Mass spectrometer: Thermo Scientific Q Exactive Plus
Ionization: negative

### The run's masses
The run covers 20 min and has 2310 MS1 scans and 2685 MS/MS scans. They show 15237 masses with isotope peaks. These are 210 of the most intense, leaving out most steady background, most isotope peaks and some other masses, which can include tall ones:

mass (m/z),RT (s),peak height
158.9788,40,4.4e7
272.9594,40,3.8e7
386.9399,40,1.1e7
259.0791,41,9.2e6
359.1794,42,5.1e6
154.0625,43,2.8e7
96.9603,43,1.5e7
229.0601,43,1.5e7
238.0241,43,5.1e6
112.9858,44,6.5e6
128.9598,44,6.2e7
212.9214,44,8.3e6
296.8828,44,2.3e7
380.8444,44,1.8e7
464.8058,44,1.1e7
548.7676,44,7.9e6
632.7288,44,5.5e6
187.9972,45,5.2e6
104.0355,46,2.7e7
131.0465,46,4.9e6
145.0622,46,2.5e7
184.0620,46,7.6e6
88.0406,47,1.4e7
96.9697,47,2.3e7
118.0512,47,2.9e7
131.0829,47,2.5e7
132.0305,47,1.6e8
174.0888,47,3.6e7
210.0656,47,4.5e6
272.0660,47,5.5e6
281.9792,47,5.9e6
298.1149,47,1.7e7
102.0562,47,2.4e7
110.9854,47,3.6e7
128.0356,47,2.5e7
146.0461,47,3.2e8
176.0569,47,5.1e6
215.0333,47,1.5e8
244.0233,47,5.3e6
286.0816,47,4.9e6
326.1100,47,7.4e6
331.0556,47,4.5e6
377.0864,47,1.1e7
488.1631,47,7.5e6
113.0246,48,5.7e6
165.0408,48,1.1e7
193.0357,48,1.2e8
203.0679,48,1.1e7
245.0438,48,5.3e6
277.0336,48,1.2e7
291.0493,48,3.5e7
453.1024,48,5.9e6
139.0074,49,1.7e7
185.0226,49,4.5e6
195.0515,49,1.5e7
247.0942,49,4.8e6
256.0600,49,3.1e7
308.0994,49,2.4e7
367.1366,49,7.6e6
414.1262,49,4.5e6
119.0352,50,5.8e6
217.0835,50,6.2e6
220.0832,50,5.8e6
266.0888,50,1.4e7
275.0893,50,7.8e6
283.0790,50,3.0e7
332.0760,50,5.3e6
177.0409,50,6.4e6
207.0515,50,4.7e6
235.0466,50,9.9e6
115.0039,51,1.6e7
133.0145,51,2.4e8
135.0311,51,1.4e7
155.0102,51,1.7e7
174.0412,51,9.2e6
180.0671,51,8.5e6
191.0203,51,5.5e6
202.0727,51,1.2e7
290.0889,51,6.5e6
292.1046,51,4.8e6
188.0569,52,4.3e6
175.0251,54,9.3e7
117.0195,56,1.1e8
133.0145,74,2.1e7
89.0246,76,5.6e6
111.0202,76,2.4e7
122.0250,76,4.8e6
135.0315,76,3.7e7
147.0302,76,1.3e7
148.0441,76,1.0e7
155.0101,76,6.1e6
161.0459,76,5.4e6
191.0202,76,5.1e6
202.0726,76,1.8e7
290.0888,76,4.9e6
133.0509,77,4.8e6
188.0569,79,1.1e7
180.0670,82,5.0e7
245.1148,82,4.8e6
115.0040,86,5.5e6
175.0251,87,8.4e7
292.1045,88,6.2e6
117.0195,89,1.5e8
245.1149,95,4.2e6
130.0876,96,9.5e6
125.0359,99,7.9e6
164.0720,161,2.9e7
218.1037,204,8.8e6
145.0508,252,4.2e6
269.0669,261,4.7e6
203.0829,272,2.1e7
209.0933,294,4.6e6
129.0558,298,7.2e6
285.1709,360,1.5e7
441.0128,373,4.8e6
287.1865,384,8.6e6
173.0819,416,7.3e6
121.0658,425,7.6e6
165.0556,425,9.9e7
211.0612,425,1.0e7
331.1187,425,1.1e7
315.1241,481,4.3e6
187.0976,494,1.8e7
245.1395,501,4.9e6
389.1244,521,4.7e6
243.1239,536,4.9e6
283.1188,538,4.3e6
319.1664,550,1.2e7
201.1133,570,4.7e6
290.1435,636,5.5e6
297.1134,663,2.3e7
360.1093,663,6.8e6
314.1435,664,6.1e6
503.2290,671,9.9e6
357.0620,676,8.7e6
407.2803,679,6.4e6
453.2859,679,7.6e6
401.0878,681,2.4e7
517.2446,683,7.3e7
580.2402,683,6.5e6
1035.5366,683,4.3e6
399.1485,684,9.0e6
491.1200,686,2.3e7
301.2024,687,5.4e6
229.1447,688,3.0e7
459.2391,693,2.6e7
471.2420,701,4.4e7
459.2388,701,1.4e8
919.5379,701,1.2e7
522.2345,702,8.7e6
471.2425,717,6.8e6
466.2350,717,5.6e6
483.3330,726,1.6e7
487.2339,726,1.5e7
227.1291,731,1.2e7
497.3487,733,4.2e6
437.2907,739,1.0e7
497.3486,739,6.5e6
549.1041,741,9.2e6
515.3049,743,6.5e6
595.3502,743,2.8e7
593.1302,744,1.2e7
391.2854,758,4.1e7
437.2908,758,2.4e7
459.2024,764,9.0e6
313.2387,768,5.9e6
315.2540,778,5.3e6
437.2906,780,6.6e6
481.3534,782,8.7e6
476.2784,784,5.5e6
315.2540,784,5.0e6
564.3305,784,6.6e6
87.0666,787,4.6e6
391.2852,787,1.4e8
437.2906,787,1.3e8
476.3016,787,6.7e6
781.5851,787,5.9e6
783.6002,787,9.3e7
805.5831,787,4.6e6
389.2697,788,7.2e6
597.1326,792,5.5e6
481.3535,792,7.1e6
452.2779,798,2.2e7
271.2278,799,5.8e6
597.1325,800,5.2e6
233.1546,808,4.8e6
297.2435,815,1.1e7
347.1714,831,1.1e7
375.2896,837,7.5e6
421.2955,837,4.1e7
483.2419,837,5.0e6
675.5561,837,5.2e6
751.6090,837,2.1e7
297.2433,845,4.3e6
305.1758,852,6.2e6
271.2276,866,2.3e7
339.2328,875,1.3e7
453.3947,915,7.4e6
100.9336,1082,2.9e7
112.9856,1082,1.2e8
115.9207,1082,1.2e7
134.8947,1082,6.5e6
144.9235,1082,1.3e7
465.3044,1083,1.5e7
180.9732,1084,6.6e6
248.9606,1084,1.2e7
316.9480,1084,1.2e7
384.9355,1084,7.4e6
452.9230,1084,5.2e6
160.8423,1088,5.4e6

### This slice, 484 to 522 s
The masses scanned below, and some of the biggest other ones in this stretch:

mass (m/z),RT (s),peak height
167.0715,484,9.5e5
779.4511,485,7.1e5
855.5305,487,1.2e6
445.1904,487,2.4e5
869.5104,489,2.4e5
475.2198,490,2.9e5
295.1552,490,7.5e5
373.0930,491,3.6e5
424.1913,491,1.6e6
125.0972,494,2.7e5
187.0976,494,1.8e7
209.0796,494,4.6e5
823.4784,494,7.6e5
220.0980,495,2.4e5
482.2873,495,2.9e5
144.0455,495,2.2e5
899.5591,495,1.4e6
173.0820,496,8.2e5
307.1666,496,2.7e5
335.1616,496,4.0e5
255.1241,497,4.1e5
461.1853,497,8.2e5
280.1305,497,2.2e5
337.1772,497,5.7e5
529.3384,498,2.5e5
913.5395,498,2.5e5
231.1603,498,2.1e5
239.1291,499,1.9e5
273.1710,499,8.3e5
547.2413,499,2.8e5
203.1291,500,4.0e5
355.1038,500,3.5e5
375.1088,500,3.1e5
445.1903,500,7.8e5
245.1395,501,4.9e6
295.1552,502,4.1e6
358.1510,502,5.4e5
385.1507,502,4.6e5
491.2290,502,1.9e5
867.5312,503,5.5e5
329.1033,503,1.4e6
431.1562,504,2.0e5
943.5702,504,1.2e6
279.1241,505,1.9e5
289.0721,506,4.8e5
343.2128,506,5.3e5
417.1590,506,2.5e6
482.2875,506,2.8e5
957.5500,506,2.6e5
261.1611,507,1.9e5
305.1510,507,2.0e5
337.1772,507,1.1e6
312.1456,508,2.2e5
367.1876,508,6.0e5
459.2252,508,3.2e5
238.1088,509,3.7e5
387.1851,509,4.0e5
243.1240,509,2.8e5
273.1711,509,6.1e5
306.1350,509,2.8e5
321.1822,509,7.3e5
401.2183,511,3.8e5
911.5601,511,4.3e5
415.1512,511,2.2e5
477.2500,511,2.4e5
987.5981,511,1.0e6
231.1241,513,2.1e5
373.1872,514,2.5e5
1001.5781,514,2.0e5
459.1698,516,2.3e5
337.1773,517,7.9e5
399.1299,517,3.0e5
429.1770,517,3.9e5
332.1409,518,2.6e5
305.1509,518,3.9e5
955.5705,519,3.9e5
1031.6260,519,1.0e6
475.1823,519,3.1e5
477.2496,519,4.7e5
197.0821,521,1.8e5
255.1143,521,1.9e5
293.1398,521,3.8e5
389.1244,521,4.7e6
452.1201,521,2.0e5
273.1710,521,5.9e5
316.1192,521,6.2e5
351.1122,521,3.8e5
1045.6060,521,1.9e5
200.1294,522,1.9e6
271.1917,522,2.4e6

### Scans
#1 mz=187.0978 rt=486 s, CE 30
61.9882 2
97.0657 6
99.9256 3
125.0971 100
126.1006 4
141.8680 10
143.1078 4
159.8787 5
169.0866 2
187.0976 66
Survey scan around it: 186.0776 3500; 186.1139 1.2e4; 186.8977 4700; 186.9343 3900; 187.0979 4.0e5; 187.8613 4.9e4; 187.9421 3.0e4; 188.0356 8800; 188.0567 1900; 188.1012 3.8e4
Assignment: Likely formula C9H16O4 ([M-H]-, ion C9H15O4-).
Ranked candidates for C9H16O4 [M-H]-:
- Azelaic acid, O=C(O)CCCCCCCC(=O)O: 0.30
- none of these: 0.70
Annotated peaks:
- 97.0657 C6H9O- (C3H6O3 lost)
- 125.0971 C8H13O- (CH2O3 lost)
- 187.0976 precursor

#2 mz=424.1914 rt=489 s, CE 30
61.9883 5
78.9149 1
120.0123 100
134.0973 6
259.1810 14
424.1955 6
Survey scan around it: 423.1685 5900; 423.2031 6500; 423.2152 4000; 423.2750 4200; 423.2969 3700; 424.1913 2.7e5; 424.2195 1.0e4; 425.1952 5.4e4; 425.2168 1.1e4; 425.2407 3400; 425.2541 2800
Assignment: Likely formula C20H31N3O5S ([M-H]-, ion C20H30N3O5S-).
Annotated peaks:
- 120.0123 C3H6NO2S-
- 134.0973 C9H12N-
- 259.1810 C16H23N2O-
- 424.1955 precursor

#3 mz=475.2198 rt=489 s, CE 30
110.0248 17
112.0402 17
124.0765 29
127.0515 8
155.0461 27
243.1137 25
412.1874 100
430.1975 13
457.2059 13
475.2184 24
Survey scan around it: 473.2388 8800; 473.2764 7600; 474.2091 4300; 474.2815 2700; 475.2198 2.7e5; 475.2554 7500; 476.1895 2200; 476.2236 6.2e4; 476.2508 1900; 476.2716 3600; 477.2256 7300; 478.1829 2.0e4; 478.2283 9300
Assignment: Losses from the precursor: CH3NO to 430.1975. Formula candidates: C23H31N4O7-, score 0.31.

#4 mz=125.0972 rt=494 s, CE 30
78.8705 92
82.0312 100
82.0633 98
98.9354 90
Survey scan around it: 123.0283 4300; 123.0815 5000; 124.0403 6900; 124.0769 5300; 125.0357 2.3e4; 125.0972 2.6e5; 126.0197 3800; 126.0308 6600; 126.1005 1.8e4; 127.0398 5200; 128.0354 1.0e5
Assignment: Comes out with scan 1, which has this ion among its fragments, so it may be a piece formed before the scan. From this scan alone: The ion is C8H13O-. Much of the strong signal is not assigned to this ion.

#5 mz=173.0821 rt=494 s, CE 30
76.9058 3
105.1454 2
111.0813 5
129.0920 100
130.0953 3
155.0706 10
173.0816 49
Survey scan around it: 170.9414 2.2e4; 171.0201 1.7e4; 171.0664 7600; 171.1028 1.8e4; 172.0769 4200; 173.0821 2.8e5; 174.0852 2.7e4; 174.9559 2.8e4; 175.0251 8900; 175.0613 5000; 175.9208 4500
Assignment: The ion is C8H13O4-.
Annotated peaks:
- 111.0813 C7H11O- (CH2O3 lost)
- 129.0920 C7H13O2- (CO2 lost)
- 155.0706 C8H11O3- (H2O lost)
- 173.0816 precursor

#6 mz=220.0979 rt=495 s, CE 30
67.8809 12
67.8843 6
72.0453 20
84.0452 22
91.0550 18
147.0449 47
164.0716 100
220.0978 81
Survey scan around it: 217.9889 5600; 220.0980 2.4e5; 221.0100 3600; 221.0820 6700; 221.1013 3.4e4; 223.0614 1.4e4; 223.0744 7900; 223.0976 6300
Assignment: The ion is C12H14NO3-.
Annotated peaks:
- 72.0453 C3H6NO-
- 84.0452 C4H6NO-
- 91.0550 C7H7-
- 147.0449 C9H7O2- (C3H7NO lost)
- 164.0716 C9H10NO2- (C3H4O lost)
- 220.0978 precursor

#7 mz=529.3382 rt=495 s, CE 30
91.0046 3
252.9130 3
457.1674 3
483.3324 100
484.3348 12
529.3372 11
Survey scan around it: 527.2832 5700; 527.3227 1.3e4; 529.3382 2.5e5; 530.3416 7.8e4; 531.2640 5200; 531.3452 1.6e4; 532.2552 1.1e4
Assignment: The ion is C28H49O9-.
Annotated peaks:
- 483.3324 C27H47O7- (CH2O2 lost)
- 529.3372 precursor

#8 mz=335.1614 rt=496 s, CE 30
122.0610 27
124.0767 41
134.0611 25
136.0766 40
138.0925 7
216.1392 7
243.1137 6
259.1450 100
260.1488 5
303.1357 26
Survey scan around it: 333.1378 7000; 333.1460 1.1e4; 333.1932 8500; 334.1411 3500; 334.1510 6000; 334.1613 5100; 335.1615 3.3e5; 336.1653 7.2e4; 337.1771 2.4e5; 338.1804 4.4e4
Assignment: Likely formula C17H24N2O5 ([M-H]-, ion C17H23N2O5-).
Annotated peaks:
- 122.0610 C7H8NO-
- 124.0767 C7H10NO-
- 134.0611 C8H8NO-
- 136.0766 C8H10NO-
- 138.0925 C8H12NO-
- 216.1392 C14H18NO-
- 243.1137 C14H15N2O2- (C3H8O3 lost)
- 259.1450 C15H19N2O2- (C2H4O3 lost)
- 303.1357 C16H19N2O4- (CH4O lost)

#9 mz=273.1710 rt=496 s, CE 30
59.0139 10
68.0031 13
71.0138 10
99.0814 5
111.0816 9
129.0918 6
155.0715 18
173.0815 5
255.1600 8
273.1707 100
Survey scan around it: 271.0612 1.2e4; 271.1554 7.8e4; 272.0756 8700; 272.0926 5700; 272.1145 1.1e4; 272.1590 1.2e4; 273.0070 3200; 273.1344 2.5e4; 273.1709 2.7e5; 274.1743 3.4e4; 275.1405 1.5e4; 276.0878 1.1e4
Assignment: Tentatively the lipid FA 14:1;O3 (C14H26O5, [M-H]-).
Annotated peaks:
- 59.0139 C2H3O2-
- 71.0138 C3H3O2-
- 99.0814 C6H11O-
- 111.0816 C7H11O-
- 129.0918 C7H13O2-
- 155.0715 C8H11O3-
- 173.0815 C8H13O4-
- 255.1600 C14H23O4- (H2O lost)
- 273.1707 precursor

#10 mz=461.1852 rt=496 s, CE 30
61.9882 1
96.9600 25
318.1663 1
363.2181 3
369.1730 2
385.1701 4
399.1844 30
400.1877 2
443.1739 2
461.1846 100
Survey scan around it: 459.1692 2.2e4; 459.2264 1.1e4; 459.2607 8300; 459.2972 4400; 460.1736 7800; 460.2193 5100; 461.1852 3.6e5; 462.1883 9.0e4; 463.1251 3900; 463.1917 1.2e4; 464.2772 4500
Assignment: Likely formula C21H34O9S ([M-H]-, ion C21H33O9S-).
Annotated peaks:
- 96.9600 HO4S-
- 363.2181 C21H31O5- (H2O4S lost)
- 369.1730 C19H29O5S- (C2H4O4 lost)
- 385.1701 C19H29O6S- (C2H4O3 lost)
- 399.1844 C20H31O6S- (CH2O3 lost)
- 443.1739 C21H31O8S- (H2O lost)
- 461.1846 precursor

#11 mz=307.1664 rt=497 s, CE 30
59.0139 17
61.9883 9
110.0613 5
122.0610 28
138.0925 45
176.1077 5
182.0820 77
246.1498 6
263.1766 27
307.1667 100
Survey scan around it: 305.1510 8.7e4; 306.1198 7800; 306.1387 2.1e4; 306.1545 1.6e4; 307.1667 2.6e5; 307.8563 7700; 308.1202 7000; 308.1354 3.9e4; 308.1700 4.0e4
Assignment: The ion is C16H23N2O4-.
Annotated peaks:
- 59.0139 C2H3O2-
- 110.0613 C6H8NO-
- 122.0610 C7H8NO-
- 138.0925 C8H12NO-
- 176.1077 C11H14NO-
- 182.0820 C9H12NO3-
- 246.1498 C15H20NO2- (CH3NO2 lost)
- 263.1766 C15H23N2O2- (CO2 lost)
- 307.1667 precursor

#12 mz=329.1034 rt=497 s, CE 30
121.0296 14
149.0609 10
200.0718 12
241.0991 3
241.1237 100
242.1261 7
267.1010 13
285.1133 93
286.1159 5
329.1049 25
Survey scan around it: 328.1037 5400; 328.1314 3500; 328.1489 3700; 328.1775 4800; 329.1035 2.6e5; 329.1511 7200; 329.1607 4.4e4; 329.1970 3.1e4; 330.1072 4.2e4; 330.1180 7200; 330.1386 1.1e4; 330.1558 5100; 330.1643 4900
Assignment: Likely formula C18H18O6 ([M-H]-, ion C18H17O6-).
Ranked candidates for C18H18O6 [M-H]-:
- O=C(O)c1c(O)cccc1CCCCc1cccc(O)c1C(=O)O (in silico): 0.11
- O=C(O)c1ccc(O)cc1CCCCc1cc(O)ccc1C(=O)O: 0.07
- O=C(O)C(Cc1cccc(O)c1)C(Cc1cccc(O)c1)C(=O)O (in silico): 0.03
- none of these: 0.79
Annotated peaks:
- 121.0296 C7H5O2-
- 149.0609 C9H9O2-
- 241.1237 C16H17O2- (C2O4 lost)
- 285.1133 C17H17O4- (CO2 lost)
- 329.1049 precursor

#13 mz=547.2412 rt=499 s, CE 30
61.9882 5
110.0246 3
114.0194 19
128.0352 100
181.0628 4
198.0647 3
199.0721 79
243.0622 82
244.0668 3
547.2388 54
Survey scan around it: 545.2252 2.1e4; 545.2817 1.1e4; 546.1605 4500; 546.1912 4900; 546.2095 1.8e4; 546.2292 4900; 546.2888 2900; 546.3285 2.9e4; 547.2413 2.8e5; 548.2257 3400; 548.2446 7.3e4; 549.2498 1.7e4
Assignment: Formula candidates: C26H35N4O9-, score 0.27; C24H40N2O10P-, score 0.24.

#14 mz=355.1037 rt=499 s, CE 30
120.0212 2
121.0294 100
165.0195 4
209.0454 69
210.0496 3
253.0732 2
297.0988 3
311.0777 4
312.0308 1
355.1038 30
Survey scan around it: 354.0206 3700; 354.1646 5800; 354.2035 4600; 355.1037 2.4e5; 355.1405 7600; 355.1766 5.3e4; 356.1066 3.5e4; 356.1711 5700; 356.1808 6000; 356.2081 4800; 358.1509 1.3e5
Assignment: Likely formula C16H20O9 ([M-H]-, ion C16H19O9-).
Ranked candidates for C16H20O9 [M-H]-:
- O=C(O)COCCOCCOC(=O)c1ccc(C(=O)OCCO)cc1 (in silico): 0.14
- none of these: 0.86
Annotated peaks:
- 121.0294 C7H5O2-
- 165.0195 C8H5O4-
- 209.0454 C10H9O5-
- 355.1038 precursor

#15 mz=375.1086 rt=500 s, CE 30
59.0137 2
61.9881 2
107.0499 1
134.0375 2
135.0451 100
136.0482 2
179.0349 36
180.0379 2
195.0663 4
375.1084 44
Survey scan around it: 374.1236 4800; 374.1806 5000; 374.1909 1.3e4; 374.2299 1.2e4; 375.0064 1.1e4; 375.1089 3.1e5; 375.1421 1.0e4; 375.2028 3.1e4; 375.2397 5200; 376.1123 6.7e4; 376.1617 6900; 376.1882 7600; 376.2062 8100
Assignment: The ion is C19H19O8-.
Annotated peaks:
- 135.0451 C8H7O2-
- 179.0349 C9H7O4-
- 195.0663 C10H11O4-
- 375.1084 precursor

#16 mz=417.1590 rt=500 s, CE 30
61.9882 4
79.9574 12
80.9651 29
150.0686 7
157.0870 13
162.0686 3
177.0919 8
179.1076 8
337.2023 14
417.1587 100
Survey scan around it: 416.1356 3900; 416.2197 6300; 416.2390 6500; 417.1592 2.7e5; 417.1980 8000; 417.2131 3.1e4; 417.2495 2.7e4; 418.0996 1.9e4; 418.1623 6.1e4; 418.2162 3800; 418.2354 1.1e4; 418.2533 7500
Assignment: The ion is C19H29O8S-.
Annotated peaks:
- 80.9651 HO3S-
- 150.0686 C9H10O2-•
- 157.0870 C8H13O3-
- 162.0686 C10H10O2-•
- 177.0919 C11H13O2-
- 179.1076 C11H15O2-
- 337.2023 C19H29O5- (SO3 lost)
- 417.1587 precursor

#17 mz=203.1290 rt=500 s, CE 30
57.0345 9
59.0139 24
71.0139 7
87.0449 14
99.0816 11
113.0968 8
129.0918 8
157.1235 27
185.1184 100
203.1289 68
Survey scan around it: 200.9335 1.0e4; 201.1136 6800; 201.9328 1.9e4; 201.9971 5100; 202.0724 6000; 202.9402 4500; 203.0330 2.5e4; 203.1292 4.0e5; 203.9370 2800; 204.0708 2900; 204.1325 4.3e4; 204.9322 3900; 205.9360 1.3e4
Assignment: The ion is C10H19O4-.
Annotated peaks:
- 57.0345 C3H5O-
- 59.0139 C2H3O2-
- 71.0139 C3H3O2-
- 87.0449 C4H7O2-
- 99.0816 C6H11O-
- 113.0968 C7H13O- (C3H6O3 lost)
- 129.0918 C7H13O2- (C3H6O2 lost)
- 157.1235 C9H17O2- (CH2O2 lost)
- 185.1184 C10H17O3- (H2O lost)
- 203.1289 precursor

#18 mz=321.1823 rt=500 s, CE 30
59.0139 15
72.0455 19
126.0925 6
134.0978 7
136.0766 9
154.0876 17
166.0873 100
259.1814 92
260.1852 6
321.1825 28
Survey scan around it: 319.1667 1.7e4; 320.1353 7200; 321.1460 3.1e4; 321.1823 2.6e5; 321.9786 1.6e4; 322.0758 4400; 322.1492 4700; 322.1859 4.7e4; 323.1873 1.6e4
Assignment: The ion is C17H25N2O4-.
Annotated peaks:
- 59.0139 C2H3O2-
- 72.0455 C3H6NO-
- 126.0925 C7H12NO-
- 134.0978 C9H12N-
- 136.0766 C8H10NO-
- 154.0876 C8H12NO2-
- 166.0873 C9H12NO2-
- 259.1814 C16H23N2O- (CH2O3 lost)
- 321.1825 precursor

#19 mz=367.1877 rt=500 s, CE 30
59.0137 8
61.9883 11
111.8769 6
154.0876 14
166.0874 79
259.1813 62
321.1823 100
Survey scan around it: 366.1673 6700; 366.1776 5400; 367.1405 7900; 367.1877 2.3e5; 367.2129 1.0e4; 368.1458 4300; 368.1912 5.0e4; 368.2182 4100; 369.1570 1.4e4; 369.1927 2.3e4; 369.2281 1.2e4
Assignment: The ion is C18H27N2O6-.
Annotated peaks:
- 59.0137 C2H3O2-
- 154.0876 C8H12NO2-
- 166.0874 C9H12NO2-
- 259.1813 C16H23N2O-
- 321.1823 C17H25N2O4- (CH2O2 lost)

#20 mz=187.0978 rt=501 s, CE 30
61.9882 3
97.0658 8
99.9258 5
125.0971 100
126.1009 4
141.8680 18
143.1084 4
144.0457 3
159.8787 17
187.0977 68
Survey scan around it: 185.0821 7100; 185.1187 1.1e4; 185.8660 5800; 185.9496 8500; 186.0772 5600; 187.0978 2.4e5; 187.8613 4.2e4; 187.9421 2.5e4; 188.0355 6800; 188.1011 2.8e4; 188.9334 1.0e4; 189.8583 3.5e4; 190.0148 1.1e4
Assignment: Likely formula C9H16O4 ([M-H]-, ion C9H15O4-).
Ranked candidates for C9H16O4 [M-H]-:
- Azelaic acid, O=C(O)CCCCCCCC(=O)O: 0.30
- none of these: 0.70
Annotated peaks:
- 97.0658 C6H9O- (C3H6O3 lost)
- 125.0971 C8H13O- (CH2O3 lost)
- 187.0977 precursor

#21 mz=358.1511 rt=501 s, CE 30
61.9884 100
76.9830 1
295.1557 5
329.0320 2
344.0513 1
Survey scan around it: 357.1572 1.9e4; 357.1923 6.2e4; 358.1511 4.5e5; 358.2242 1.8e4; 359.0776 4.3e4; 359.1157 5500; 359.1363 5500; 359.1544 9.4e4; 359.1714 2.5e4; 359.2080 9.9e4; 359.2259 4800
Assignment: Tentative composition C16H24NO8-.

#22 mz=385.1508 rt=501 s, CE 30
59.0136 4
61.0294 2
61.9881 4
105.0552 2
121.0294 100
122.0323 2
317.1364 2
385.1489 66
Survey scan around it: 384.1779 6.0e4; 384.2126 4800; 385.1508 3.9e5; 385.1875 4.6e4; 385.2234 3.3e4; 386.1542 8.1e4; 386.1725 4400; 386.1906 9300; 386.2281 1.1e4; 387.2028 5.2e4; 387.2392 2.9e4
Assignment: Likely formula C18H26O9 ([M-H]-, ion C18H25O9-). Class: Benzene and substituted derivatives.
Ranked candidates for C18H26O9 [M-H]-:
- O=C(O)c1ccc(C(=O)OCCOCCOCCOCCOCCO)cc1 (in silico): 0.11
- O=C(O)c1ccccc1C(=O)OCCOCCOCCOCCOCCO (in silico): 0.07
- O=C(OCCOCCO)c1ccccc1C(=O)OCCOCCOCCO: 0.03
- none of these: 0.79
Annotated peaks:
- 121.0294 C7H5O2-
- 385.1489 precursor

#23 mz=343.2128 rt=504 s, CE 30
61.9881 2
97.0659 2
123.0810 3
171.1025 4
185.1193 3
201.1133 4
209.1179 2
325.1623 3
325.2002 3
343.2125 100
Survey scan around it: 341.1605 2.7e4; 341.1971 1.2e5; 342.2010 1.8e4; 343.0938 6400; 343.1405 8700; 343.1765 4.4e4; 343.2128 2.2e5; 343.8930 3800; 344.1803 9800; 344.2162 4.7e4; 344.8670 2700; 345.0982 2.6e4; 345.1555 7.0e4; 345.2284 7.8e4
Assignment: The ion is C18H31O6-. Class: Fatty Acyls.
Annotated peaks:
- 97.0659 C6H9O-
- 123.0810 C8H11O-
- 171.1025 C9H15O3-
- 201.1133 C10H17O4-
- 209.1179 C12H17O3-
- 343.2125 precursor

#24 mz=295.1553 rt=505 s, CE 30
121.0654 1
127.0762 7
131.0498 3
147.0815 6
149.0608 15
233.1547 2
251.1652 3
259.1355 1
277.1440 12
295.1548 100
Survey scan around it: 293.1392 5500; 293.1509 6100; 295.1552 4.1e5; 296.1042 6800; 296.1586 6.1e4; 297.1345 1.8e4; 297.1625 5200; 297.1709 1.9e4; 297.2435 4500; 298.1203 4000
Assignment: Likely formula C16H24O5 ([M-H]-, ion C16H23O5-).
Ranked candidates for C16H24O5 [M-H]-:
- O=C(O)CCCCC(O)CC(O)CCc1ccc(O)cc1 (in silico): 0.13
- CC(O)CCCC(O)C(O)CC1OCc2c(O)cccc21: 0.05
- none of these: 0.82
Annotated peaks:
- 121.0654 C8H9O-
- 127.0762 C7H11O2-
- 131.0498 C9H7O-
- 147.0815 C10H11O-
- 149.0608 C9H9O2-
- 233.1547 C15H21O2- (CH2O3 lost)
- 251.1652 C15H23O3- (CO2 lost)
- 277.1440 C16H21O4- (H2O lost)
- 295.1548 precursor

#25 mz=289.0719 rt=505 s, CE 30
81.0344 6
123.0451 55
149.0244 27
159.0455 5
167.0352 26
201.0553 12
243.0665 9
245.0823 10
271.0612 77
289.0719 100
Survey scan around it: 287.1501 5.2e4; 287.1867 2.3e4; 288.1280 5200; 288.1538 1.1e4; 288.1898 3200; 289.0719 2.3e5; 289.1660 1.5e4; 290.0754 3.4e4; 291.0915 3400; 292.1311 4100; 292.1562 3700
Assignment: The ion is C15H13O6-.
Annotated peaks:
- 81.0344 C5H5O-
- 123.0451 C7H7O2-
- 149.0244 C8H5O3-
- 159.0455 C10H7O2-
- 167.0352 C8H7O4-
- 201.0553 C12H9O3- (C3H4O3 lost)
- 243.0665 C14H11O4- (CH2O2 lost)
- 245.0823 C14H13O4- (CO2 lost)
- 271.0612 C15H11O5- (H2O lost)
- 289.0719 precursor

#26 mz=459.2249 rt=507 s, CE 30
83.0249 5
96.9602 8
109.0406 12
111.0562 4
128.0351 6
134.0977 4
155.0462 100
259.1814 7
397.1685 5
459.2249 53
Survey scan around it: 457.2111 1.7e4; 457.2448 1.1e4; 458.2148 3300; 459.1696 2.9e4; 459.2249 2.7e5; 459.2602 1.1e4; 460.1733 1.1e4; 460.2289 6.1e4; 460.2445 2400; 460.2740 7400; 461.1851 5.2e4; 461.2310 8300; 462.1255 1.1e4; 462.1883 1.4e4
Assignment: Tentative composition C23H31N4O6-.
Annotated peaks:
- 83.0249 C3H3N2O-
- 109.0406 C5H5N2O-
- 111.0562 C5H7N2O-
- 128.0351 C5H6NO3-
- 134.0977 C9H12N-
- 155.0462 C6H7N2O3-
- 259.1814 C16H23N2O-
- 459.2249 precursor

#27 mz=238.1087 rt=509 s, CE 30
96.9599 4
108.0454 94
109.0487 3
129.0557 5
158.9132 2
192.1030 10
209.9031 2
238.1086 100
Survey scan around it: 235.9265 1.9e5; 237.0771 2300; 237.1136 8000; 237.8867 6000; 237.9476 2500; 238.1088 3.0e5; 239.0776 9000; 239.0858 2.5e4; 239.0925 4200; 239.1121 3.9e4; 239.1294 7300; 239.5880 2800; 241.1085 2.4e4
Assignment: The ion is C12H16NO4-.
Annotated peaks:
- 108.0454 C6H6NO-
- 129.0557 C6H9O3-
- 192.1030 C11H14NO2- (CH2O2 lost)
- 238.1086 precursor

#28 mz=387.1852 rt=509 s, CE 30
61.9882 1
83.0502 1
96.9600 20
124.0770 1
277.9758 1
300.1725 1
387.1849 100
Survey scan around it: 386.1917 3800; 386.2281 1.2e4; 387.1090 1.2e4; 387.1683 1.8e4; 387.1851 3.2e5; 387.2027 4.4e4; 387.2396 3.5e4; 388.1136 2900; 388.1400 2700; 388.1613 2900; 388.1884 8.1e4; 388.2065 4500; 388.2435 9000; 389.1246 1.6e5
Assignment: Formula candidates: C19H31O6S-, score 0.30.

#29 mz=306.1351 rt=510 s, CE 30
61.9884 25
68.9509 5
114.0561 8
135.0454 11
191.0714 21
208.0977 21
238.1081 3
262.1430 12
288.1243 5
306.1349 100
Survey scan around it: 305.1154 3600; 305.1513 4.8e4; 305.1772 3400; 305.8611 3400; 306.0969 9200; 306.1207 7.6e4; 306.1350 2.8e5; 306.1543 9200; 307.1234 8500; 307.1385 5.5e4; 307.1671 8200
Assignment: The ion is C16H20NO5-.
Annotated peaks:
- 114.0561 C5H8NO2-
- 135.0454 C8H7O2-
- 191.0714 C11H11O3-
- 208.0977 C11H14NO3- (C5H6O2 lost)
- 238.1081 C12H16NO4- (C4H4O lost)
- 288.1243 C16H18NO4- (H2O lost)
- 306.1349 precursor

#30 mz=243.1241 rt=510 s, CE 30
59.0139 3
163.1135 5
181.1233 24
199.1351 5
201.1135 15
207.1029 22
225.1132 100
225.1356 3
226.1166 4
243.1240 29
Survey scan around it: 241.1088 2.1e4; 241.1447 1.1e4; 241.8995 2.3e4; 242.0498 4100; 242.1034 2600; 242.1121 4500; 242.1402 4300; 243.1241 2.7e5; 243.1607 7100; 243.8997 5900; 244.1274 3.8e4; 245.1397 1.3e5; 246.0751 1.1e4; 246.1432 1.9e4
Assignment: [M-H]- of C12H20O5. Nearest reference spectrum 4-Oxododecanedioic acid, C(CCCCCC(=O)CCC(=O)O)CC(=O)O; the fit is partial, so an isomer is as likely. Lipid shorthand: FA 12:2;O3.
Annotated peaks:
- 59.0139 C2H3O2-
- 163.1135 C11H15O- (CH4O4 lost)
- 181.1233 C11H17O2- (CH2O3 lost)
- 201.1135 C10H17O4- (C2H2O lost)
- 207.1029 C12H15O3- (2 H2O lost)
- 225.1132 C12H17O4- (H2O lost)
- 243.1240 precursor

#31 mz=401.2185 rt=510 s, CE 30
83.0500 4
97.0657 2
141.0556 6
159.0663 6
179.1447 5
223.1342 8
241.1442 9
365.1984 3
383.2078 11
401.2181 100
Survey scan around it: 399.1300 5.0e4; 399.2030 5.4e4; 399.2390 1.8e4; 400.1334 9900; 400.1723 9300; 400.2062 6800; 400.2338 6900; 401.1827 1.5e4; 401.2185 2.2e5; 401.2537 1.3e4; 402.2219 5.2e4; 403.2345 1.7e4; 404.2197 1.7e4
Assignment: The ion is C20H33O8-.
Annotated peaks:
- 83.0500 C5H7O-
- 97.0657 C6H9O-
- 141.0556 C7H9O3-
- 159.0663 C7H11O4-
- 179.1447 C12H19O-
- 223.1342 C13H19O3-
- 241.1442 C13H21O4-
- 365.1984 C20H29O6- (2 H2O lost)
- 383.2078 C20H31O7- (H2O lost)
- 401.2181 precursor

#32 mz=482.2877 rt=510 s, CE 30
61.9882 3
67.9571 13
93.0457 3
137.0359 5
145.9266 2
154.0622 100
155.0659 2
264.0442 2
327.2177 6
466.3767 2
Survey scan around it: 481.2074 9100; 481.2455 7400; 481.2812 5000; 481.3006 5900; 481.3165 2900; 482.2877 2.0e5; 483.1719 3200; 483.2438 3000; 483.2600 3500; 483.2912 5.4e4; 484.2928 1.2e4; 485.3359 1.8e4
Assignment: Formula candidates: C24H40N3O7-, score 0.62. The first would be C24H41N3O7 as [M-H]-. Assuming C24H40N3O7-: assigned ions: 327.2177 C18H31O5-, 154.0622 C6H8N3O2-, 137.0359 C6H5N2O2-.

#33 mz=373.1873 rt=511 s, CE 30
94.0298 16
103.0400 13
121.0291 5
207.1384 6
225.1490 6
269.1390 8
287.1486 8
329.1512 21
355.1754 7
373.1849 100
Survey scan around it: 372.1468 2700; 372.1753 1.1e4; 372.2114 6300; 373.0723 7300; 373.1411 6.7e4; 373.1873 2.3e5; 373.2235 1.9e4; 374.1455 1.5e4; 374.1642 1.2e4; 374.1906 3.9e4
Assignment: Losses from the precursor: H2O to 355.1754. Formula candidates: C19H25N4O4-, score 0.09.

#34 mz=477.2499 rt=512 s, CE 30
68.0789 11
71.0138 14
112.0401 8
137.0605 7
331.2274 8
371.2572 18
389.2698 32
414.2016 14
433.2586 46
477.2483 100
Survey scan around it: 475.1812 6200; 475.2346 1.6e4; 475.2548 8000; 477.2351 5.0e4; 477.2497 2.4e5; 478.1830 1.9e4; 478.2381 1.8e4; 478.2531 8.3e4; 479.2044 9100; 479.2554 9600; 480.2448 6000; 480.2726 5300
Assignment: The ion is C26H37O8-.
Annotated peaks:
- 71.0138 C3H3O2-
- 137.0605 C8H9O2-
- 331.2274 C21H31O3-
- 371.2572 C24H35O3-
- 389.2698 C24H37O4- (C2O4 lost)
- 433.2586 C25H37O6- (CO2 lost)
- 477.2483 precursor

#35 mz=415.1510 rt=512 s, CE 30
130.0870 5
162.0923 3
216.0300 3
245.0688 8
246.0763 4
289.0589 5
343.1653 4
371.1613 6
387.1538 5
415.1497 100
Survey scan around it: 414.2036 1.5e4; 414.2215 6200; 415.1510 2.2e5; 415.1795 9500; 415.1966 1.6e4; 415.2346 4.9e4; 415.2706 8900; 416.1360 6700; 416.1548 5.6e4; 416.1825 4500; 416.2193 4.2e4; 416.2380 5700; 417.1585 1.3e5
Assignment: Losses from the precursor: CO2 to 371.1613.

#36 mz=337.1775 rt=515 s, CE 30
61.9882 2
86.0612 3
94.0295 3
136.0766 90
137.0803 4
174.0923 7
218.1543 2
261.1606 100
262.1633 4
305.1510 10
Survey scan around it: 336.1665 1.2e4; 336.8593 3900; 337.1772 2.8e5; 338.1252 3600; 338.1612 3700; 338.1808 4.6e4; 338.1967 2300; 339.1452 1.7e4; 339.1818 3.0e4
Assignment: Formula candidates: C17H25N2O5-, score 0.87. The first would be C17H26N2O5 as [M-H]-. Assuming C17H25N2O5-: assigned ions: 305.1510 C16H21N2O4-, 261.1606 C15H21N2O2-, 174.0923 C11H12NO-, 136.0766 C8H10NO-.

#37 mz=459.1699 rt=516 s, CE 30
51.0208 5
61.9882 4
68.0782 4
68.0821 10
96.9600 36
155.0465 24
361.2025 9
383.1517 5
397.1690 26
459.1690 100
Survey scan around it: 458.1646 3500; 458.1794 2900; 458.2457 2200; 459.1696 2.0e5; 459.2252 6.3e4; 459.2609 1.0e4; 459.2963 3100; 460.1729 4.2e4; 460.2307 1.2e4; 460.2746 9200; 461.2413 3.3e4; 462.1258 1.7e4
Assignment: Unassigned.

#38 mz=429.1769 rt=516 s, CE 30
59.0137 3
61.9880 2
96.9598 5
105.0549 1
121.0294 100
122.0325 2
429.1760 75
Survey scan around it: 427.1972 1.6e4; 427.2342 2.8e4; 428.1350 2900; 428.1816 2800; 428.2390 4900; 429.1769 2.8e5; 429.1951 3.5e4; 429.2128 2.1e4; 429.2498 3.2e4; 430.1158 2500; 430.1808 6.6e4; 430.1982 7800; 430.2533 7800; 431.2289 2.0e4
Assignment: Likely formula C20H30O10 ([M-H]-, ion C20H29O10-).
Ranked candidates for C20H30O10 [M-H]-:
- O=C(O)c1ccc(C(=O)OCCOCCOCCOCCOCCOCCO)cc1 (in silico): 0.15
- O=C(O)c1cccc(C(=O)OCCOCCOCCOCCOCCOCCO)c1 (in silico): 0.03
- none of these: 0.82
Annotated peaks:
- 121.0294 C7H5O2-
- 429.1760 precursor

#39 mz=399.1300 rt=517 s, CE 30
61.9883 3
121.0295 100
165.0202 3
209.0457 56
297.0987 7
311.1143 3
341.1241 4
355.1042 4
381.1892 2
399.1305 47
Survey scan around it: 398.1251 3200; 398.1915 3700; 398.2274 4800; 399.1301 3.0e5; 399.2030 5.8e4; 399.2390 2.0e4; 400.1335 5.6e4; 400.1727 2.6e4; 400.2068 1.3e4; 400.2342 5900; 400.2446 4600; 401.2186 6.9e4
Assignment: Likely formula C18H24O10 ([M-H]-, ion C18H23O10-).
Ranked candidates for C18H24O10 [M-H]-:
- O=C(O)COCCOCCOCCOC(=O)c1ccc(C(=O)OCCO)cc1 (in silico): 0.17
- none of these: 0.83
Annotated peaks:
- 121.0295 C7H5O2-
- 209.0457 C10H9O5-
- 297.0987 C14H17O7-
- 399.1305 precursor

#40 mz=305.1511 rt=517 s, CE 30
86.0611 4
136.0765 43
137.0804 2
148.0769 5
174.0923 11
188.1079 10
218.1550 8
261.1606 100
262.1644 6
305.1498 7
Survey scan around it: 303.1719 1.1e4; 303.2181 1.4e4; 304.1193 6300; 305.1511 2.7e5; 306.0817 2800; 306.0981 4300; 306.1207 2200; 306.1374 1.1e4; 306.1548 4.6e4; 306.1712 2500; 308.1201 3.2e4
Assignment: Likely formula C16H22N2O4 ([M-H]-, ion C16H21N2O4-).
Annotated peaks:
- 86.0611 C4H8NO-
- 136.0765 C8H10NO-
- 148.0769 C9H10NO-
- 174.0923 C11H12NO-
- 188.1079 C12H14NO-
- 218.1550 C14H20NO- (C2HNO3 lost)
- 261.1606 C15H21N2O2- (CO2 lost)
- 305.1498 precursor

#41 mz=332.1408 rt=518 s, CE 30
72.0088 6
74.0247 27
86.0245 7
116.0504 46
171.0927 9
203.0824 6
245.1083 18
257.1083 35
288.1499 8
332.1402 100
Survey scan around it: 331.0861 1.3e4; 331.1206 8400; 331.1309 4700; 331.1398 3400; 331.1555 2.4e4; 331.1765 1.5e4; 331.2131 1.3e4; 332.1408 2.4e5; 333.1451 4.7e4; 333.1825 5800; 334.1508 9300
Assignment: The ion is C20H18N3O2-.
Annotated peaks:
- 72.0088 C2H2NO2-
- 74.0247 C2H4NO2-
- 86.0245 C3H4NO2-
- 116.0504 C8H6N-
- 171.0927 C11H11N2-
- 203.0824 C11H11N2O2-
- 245.1083 C17H13N2- (C3H5NO2 lost)
- 257.1083 C18H13N2- (C2H5NO2 lost)
- 288.1499 C19H18N3- (CO2 lost)
- 332.1402 precursor

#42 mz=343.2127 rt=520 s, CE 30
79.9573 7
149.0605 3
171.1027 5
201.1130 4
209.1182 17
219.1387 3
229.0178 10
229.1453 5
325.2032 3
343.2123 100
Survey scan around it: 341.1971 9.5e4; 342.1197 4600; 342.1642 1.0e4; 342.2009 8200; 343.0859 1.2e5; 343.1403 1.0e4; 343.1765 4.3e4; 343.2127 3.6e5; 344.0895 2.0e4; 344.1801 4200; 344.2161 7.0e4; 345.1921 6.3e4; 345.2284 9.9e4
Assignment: Likely formula C18H32O6 ([M-H]-, ion C18H31O6-).
Annotated peaks:
- 149.0605 C9H9O2-
- 171.1027 C9H15O3-
- 201.1130 C10H17O4-
- 209.1182 C12H17O3-
- 229.1453 C12H21O4-
- 325.2032 C18H29O5- (H2O lost)
- 343.2123 precursor

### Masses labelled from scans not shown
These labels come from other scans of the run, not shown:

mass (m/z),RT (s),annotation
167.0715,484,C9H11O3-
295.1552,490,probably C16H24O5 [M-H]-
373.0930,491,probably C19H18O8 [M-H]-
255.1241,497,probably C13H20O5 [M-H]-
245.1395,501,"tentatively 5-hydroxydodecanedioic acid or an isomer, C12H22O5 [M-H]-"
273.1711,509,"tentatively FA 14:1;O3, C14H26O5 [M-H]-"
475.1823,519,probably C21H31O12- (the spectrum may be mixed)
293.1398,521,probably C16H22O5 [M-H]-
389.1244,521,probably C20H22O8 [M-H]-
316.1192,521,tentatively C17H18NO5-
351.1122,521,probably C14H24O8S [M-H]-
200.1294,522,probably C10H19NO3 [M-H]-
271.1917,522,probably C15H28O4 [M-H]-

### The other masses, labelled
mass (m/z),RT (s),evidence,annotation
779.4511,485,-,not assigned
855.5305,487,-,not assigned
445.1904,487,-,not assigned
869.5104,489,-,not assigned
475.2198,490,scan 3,not assigned
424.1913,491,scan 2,probably C20H31N3O5S [M-H]-
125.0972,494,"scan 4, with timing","C8H13O-, probably an in-source fragment of the molecule that gives 187.0976 (C9H16O4)"
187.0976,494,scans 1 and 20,probably C9H16O4 [M-H]-
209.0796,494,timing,probably [M+Na-2H]- of the molecule that gives 187.0976 (C9H16O4)
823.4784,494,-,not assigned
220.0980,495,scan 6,C12H14NO3-
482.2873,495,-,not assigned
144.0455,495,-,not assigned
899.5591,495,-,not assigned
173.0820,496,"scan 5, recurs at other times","C8H13O4- (perhaps background, or a peak's tail)"
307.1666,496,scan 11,C16H23N2O4-
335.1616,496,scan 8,probably C17H24N2O5 [M-H]-
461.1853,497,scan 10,probably C21H34O9S [M-H]-
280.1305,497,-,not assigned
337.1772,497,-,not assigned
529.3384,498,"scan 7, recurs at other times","C28H49O9- (perhaps background, or a peak's tail)"
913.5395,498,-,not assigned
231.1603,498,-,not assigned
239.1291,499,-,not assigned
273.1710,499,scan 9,"tentatively FA 14:1;O3, C14H26O5 [M-H]-"
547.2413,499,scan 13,not assigned
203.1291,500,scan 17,C10H19O4-
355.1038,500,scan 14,probably C16H20O9 [M-H]-
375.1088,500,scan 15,C19H19O8-
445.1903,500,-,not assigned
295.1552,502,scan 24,probably C16H24O5 [M-H]-
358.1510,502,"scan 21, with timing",probably [M+NO3]- of the molecule that gives 295.1552 (C16H24O5)
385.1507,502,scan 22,probably C18H26O9 [M-H]-
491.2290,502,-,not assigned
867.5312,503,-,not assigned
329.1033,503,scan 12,probably C18H18O6 [M-H]-
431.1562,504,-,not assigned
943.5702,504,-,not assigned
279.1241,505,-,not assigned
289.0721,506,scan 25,C15H13O6-
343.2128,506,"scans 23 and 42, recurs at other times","probably C18H32O6 [M-H]- (perhaps background, or a peak's tail)"
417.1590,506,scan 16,C19H29O8S-
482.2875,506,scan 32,not assigned
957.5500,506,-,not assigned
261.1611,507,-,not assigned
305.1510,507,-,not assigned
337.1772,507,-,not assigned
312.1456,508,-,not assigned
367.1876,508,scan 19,C18H27N2O6-
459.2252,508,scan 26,tentatively C23H31N4O6-
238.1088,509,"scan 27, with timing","C12H16NO4-, probably an in-source fragment of the molecule that gives 306.1350 (C16H20NO5-)"
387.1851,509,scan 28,not assigned
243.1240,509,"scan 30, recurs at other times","tentatively 4-Oxododecanedioic acid or an isomer, C12H20O5 [M-H]- (perhaps background, or a peak's tail)"
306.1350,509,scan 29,C16H20NO5-
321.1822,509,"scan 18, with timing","C17H25N2O4-, probably an in-source fragment of the molecule that gives 367.1876 (C18H27N2O6-)"
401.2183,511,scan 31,C20H33O8-
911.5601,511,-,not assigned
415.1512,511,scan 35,not assigned
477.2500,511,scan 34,C26H37O8-
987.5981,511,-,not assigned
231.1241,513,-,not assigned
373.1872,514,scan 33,not assigned
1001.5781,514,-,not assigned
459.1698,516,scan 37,not assigned
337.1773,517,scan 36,not assigned
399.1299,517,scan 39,probably C18H24O10 [M-H]-
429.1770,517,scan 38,probably C20H30O10 [M-H]-
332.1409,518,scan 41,C20H18N3O2-
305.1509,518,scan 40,probably C16H22N2O4 [M-H]-
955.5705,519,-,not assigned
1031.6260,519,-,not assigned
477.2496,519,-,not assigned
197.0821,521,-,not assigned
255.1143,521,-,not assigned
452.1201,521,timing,probably [M+NO3]- of the molecule that gives 389.1244 (C20H22O8)
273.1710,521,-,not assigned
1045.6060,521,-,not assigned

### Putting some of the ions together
- At 494 s, 3 masses probably come from one molecule, C9H16O4: 187.0976 [M-H]-, 209.0796 [M+Na-2H]- and 125.0972 fragment.
- At 502 s, 2 masses probably come from one molecule, C16H24O5: 295.1552 [M-H]- and 358.1510 [M+NO3]-.
- At 521 s, 2 masses probably come from one molecule, C20H22O8: 389.1244 [M-H]- and 452.1201 [M+NO3]-.